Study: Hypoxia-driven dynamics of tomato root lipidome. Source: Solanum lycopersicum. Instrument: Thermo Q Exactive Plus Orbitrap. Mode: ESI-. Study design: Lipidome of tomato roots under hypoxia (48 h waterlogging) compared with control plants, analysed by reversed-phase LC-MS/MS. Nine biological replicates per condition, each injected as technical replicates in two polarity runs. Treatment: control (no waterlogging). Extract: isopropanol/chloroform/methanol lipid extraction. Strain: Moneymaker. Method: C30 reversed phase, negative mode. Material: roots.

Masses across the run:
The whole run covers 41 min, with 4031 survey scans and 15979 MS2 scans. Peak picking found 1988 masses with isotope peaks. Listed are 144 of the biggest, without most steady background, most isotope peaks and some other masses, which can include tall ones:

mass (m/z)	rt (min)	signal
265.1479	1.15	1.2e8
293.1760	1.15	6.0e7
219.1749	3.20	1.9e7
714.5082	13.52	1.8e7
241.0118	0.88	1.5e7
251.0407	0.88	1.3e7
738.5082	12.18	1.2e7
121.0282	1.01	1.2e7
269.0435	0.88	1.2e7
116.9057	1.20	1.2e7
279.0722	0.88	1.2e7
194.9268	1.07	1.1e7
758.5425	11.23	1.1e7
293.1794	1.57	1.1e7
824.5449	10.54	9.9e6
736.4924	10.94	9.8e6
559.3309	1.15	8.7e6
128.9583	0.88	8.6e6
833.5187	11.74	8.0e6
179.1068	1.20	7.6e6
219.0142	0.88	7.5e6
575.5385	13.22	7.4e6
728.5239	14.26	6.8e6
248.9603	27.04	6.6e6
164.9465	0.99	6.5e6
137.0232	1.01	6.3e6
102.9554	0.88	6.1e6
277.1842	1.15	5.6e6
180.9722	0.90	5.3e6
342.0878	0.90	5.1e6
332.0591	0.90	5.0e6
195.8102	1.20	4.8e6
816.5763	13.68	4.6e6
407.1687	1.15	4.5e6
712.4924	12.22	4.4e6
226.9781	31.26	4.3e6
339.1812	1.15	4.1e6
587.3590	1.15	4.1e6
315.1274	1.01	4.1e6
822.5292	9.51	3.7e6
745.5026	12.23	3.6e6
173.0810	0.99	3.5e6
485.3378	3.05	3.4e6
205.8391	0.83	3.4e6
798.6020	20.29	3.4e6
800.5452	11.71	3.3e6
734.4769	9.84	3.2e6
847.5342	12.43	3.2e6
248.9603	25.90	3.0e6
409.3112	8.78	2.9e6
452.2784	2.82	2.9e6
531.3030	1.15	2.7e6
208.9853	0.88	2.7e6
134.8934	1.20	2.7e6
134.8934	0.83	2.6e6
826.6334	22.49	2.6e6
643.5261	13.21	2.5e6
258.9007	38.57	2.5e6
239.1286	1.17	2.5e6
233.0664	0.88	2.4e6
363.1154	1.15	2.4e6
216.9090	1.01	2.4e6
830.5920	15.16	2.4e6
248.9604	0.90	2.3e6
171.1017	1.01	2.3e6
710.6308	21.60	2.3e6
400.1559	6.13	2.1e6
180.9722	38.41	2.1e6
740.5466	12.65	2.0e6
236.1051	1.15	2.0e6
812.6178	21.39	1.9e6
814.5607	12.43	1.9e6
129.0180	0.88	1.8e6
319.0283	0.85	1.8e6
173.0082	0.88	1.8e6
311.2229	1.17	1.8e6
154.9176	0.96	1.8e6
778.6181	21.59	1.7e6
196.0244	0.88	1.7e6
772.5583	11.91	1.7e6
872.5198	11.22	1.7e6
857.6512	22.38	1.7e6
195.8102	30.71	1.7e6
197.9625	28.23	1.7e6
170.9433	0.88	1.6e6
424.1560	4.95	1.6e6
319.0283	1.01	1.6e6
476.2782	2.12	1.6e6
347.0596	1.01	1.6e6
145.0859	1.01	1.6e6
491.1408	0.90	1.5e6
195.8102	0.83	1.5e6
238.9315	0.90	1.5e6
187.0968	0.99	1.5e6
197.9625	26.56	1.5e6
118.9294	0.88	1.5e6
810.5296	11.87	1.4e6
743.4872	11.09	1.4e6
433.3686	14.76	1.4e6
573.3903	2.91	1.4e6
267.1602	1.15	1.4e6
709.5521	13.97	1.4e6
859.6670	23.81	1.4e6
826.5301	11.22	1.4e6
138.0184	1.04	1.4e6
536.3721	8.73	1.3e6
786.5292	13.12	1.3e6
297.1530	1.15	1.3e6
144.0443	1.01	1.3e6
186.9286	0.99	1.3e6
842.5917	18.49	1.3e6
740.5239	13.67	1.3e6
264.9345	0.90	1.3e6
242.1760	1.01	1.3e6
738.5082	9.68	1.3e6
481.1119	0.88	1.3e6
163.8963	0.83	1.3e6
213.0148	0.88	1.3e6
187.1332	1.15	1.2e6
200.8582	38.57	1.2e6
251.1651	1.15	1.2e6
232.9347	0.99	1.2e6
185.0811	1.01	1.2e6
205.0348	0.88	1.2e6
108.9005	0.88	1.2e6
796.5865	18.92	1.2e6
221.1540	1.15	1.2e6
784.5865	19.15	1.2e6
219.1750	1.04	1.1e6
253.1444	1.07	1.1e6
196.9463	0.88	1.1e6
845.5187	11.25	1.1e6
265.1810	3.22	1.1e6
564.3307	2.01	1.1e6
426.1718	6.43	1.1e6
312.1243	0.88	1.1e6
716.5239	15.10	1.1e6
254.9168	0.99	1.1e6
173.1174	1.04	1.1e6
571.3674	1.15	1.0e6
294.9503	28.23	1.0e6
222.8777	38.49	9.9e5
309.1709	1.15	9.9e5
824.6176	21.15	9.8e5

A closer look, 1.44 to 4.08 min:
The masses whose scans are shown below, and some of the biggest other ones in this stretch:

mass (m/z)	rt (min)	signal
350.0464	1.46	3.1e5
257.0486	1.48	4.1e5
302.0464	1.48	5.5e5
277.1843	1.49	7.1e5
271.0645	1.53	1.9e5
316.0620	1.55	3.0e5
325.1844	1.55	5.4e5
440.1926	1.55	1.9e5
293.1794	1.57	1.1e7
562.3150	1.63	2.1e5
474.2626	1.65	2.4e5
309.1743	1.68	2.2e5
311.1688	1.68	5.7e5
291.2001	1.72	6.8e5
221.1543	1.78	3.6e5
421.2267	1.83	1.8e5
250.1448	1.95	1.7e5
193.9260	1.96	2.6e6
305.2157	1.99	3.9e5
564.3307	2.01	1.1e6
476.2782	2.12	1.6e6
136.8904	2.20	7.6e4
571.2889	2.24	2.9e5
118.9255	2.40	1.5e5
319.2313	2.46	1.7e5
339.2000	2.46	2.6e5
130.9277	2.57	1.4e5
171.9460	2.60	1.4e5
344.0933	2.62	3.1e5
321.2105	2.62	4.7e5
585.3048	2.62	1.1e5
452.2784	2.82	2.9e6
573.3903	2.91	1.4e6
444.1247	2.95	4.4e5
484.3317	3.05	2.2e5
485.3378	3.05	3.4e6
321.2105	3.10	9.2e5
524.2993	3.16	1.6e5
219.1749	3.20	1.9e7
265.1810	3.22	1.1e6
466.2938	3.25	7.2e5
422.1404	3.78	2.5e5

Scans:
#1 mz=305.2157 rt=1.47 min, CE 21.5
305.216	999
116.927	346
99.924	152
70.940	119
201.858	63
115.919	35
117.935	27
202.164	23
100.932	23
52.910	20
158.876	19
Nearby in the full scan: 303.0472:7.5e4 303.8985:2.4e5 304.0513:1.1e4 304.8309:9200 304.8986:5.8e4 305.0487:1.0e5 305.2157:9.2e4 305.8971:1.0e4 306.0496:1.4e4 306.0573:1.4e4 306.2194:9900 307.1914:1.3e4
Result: Composition C16H33O3S-; not identified further. A better scan would help confirm this. The spectrum may be mixed.

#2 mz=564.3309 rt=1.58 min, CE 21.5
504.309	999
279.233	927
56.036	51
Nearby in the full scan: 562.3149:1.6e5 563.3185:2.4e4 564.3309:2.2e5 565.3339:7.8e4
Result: Fragments are those of a lysophosphatidylcholine. Mass fits LPC 18:2, C26H50NO7P, as [M+HCOO]-.
Peak formulas, by exact mass: m/z 504.309 C25H47NO7P- (loss of C2H4O2); m/z 279.233 C18H31O2-

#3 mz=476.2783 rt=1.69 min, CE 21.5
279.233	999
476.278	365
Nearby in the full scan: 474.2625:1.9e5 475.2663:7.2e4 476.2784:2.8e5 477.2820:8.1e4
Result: Level 3: LPE 18:2 | C23H44NO7P | [M-H]-.
Peak formulas, by exact mass: m/z 476.278 C23H43NO7P- (precursor); m/z 279.233 C18H31O2-

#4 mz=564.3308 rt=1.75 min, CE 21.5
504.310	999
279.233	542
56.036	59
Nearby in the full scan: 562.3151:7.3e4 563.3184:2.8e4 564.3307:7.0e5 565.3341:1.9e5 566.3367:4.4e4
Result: Fragments are those of a lysophosphatidylcholine. Mass fits LPC 18:2, C26H50NO7P, as [M+HCOO]-.
Peak formulas, by exact mass: m/z 504.310 C25H47NO7P- (loss of C2H4O2); m/z 279.233 C18H31O2-

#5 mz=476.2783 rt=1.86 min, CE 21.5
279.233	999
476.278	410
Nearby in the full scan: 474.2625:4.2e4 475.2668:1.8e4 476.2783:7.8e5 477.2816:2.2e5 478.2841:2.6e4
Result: Ion C23H43NO7P-, likely [M-H]- of C23H44NO7P; structure open. Confidence 1.00. Likely class: Glycerophospholipids.
Peak formulas, by exact mass: m/z 476.278 C23H43NO7P- (precursor); m/z 279.233 C18H31O2-

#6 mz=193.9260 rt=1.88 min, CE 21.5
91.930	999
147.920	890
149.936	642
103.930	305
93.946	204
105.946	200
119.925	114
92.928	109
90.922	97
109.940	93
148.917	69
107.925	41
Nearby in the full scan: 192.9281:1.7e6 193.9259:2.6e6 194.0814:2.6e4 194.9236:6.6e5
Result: Likely inorganic or metal-containing ion. Confidence 0.80.

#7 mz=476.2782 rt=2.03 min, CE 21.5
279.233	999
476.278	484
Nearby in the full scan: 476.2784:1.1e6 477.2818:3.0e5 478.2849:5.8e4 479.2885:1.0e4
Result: Ion C23H43NO7P-, likely [M-H]- of C23H44NO7P; structure open. Confidence 1.00. Likely class: Glycerophospholipids.
Peak formulas, by exact mass: m/z 476.278 C23H43NO7P- (precursor); m/z 279.233 C18H31O2-

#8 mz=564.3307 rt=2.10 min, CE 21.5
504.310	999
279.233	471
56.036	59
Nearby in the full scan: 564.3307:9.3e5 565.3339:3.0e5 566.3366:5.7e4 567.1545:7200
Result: Fragments are those of a lysophosphatidylcholine. Mass fits LPC 18:2, C26H50NO7P, as [M+HCOO]-.
Peak formulas, by exact mass: m/z 504.310 C25H47NO7P- (loss of C2H4O2); m/z 279.233 C18H31O2-

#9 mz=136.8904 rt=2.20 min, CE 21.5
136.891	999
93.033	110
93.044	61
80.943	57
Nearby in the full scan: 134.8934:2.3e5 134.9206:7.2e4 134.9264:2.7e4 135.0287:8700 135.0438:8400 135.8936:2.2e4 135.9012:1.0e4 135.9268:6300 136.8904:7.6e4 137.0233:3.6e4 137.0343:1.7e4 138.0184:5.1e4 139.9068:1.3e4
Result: Likely inorganic or metal-containing ion. A better scan would help confirm this. Confidence 0.78.

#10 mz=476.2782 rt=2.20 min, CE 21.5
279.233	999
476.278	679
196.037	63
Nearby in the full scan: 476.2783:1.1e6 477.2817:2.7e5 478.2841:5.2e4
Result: Lipid: LPE 18:2 (C23H44NO7P, [M-H]-).
Peak formulas, by exact mass: m/z 476.278 C23H43NO7P- (precursor); m/z 279.233 C18H31O2-; m/z 196.037 C5H11NO5P-

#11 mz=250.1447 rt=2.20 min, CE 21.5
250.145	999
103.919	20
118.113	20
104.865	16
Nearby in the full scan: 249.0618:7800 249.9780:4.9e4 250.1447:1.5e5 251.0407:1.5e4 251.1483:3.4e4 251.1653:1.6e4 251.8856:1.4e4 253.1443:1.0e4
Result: Likely inorganic or metal-containing ion. A better scan would help confirm this. Confidence 0.78.

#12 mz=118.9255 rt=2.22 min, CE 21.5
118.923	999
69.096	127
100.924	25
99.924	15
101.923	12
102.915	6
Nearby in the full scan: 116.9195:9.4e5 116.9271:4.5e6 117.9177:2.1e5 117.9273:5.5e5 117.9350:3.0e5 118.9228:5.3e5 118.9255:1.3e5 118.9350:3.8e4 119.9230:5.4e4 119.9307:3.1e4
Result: Likely inorganic or metal-containing ion. A better scan would help confirm this. Confidence 0.78.

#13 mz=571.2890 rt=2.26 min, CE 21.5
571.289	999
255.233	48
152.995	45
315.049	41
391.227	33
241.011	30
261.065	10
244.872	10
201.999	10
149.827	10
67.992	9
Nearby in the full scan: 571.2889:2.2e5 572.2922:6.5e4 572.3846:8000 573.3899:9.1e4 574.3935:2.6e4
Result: Level 3: LPI 16:0 | C25H49O12P | [M-H]-. The spectrum gives chain length, not branching or attachment site.
Peak formulas, by exact mass: m/z 571.289 C25H48O12P- (precursor); m/z 315.049 C9H16O10P-; m/z 255.233 C16H31O2-

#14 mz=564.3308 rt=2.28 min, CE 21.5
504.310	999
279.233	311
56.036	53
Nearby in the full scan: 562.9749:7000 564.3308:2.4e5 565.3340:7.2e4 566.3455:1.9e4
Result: [M+HCOO]- of LPC 18:2, C26H50NO7P (rule-based lipid annotation). The chain is known only by its carbons and double bonds.
Peak formulas, by exact mass: m/z 504.310 C25H47NO7P- (loss of C2H4O2); m/z 279.233 C18H31O2-

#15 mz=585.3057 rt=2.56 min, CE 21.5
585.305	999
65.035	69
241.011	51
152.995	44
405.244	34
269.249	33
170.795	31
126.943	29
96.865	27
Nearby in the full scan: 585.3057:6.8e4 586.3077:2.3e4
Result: lysophosphatidylinositol; LPI 17:0; C26H51O12P; [M-H]-.
Peak formulas, by exact mass: m/z 585.305 C26H50O12P- (precursor); m/z 269.249 C17H33O2-; m/z 241.011 C6H10O8P-; m/z 152.995 C3H6O5P-

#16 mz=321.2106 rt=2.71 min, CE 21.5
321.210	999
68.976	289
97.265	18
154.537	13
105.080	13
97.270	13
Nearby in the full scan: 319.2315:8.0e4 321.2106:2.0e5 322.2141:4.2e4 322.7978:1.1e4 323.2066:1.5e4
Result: Tentative composition C16H33O4S-. A better scan would help confirm this.

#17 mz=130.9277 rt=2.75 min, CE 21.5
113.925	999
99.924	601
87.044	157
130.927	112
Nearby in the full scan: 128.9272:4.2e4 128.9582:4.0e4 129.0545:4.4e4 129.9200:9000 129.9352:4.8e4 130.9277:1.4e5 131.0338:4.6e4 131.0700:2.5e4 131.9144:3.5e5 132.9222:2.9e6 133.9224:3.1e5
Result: Likely inorganic or metal-containing ion. Confidence 0.80.

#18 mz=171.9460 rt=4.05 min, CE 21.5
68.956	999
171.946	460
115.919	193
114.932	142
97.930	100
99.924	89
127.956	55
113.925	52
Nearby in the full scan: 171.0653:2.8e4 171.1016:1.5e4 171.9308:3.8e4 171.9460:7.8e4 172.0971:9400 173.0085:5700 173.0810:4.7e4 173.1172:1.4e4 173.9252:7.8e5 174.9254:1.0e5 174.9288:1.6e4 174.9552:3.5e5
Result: Likely inorganic or metal-containing ion. Confidence 0.80.

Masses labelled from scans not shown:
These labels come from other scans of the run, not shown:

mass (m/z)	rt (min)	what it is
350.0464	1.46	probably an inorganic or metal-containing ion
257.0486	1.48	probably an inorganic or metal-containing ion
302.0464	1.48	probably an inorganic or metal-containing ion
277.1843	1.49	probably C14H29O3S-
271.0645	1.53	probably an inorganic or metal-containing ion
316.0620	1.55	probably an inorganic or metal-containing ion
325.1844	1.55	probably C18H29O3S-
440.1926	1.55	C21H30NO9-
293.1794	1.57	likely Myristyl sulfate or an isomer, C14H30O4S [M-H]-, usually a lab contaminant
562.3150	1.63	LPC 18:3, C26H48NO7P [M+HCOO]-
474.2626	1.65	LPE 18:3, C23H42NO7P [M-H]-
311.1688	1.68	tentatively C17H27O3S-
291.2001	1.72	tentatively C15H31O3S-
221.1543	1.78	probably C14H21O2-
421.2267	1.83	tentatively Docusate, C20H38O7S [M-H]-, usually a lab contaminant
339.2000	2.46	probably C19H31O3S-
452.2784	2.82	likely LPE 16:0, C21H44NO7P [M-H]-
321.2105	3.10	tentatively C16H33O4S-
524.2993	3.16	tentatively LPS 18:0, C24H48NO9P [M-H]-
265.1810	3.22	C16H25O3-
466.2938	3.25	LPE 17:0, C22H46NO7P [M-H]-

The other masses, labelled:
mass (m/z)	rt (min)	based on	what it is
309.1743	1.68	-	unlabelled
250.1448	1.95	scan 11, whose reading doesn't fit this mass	unlabelled
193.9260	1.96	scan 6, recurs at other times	probably an inorganic or metal-containing ion (perhaps background, or a peak's tail)
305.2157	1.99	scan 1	probably C16H33O3S- (the spectrum may be mixed)
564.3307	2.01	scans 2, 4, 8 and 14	LPC 18:2, C26H50NO7P [M+HCOO]-
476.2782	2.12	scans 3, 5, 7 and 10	LPE 18:2, C23H44NO7P [M-H]-
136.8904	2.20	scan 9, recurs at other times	probably an inorganic or metal-containing ion (perhaps background, or a peak's tail)
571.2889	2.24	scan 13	LPI 16:0, C25H49O12P [M-H]-
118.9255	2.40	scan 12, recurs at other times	probably an inorganic or metal-containing ion (perhaps background, or a peak's tail)
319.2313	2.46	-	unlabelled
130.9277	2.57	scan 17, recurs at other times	probably an inorganic or metal-containing ion (perhaps background, or a peak's tail)
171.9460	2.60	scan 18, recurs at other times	probably an inorganic or metal-containing ion (perhaps background, or a peak's tail)
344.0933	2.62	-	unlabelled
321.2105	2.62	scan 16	tentatively C16H33O4S-
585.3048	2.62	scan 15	LPI 17:0, C26H51O12P [M-H]-
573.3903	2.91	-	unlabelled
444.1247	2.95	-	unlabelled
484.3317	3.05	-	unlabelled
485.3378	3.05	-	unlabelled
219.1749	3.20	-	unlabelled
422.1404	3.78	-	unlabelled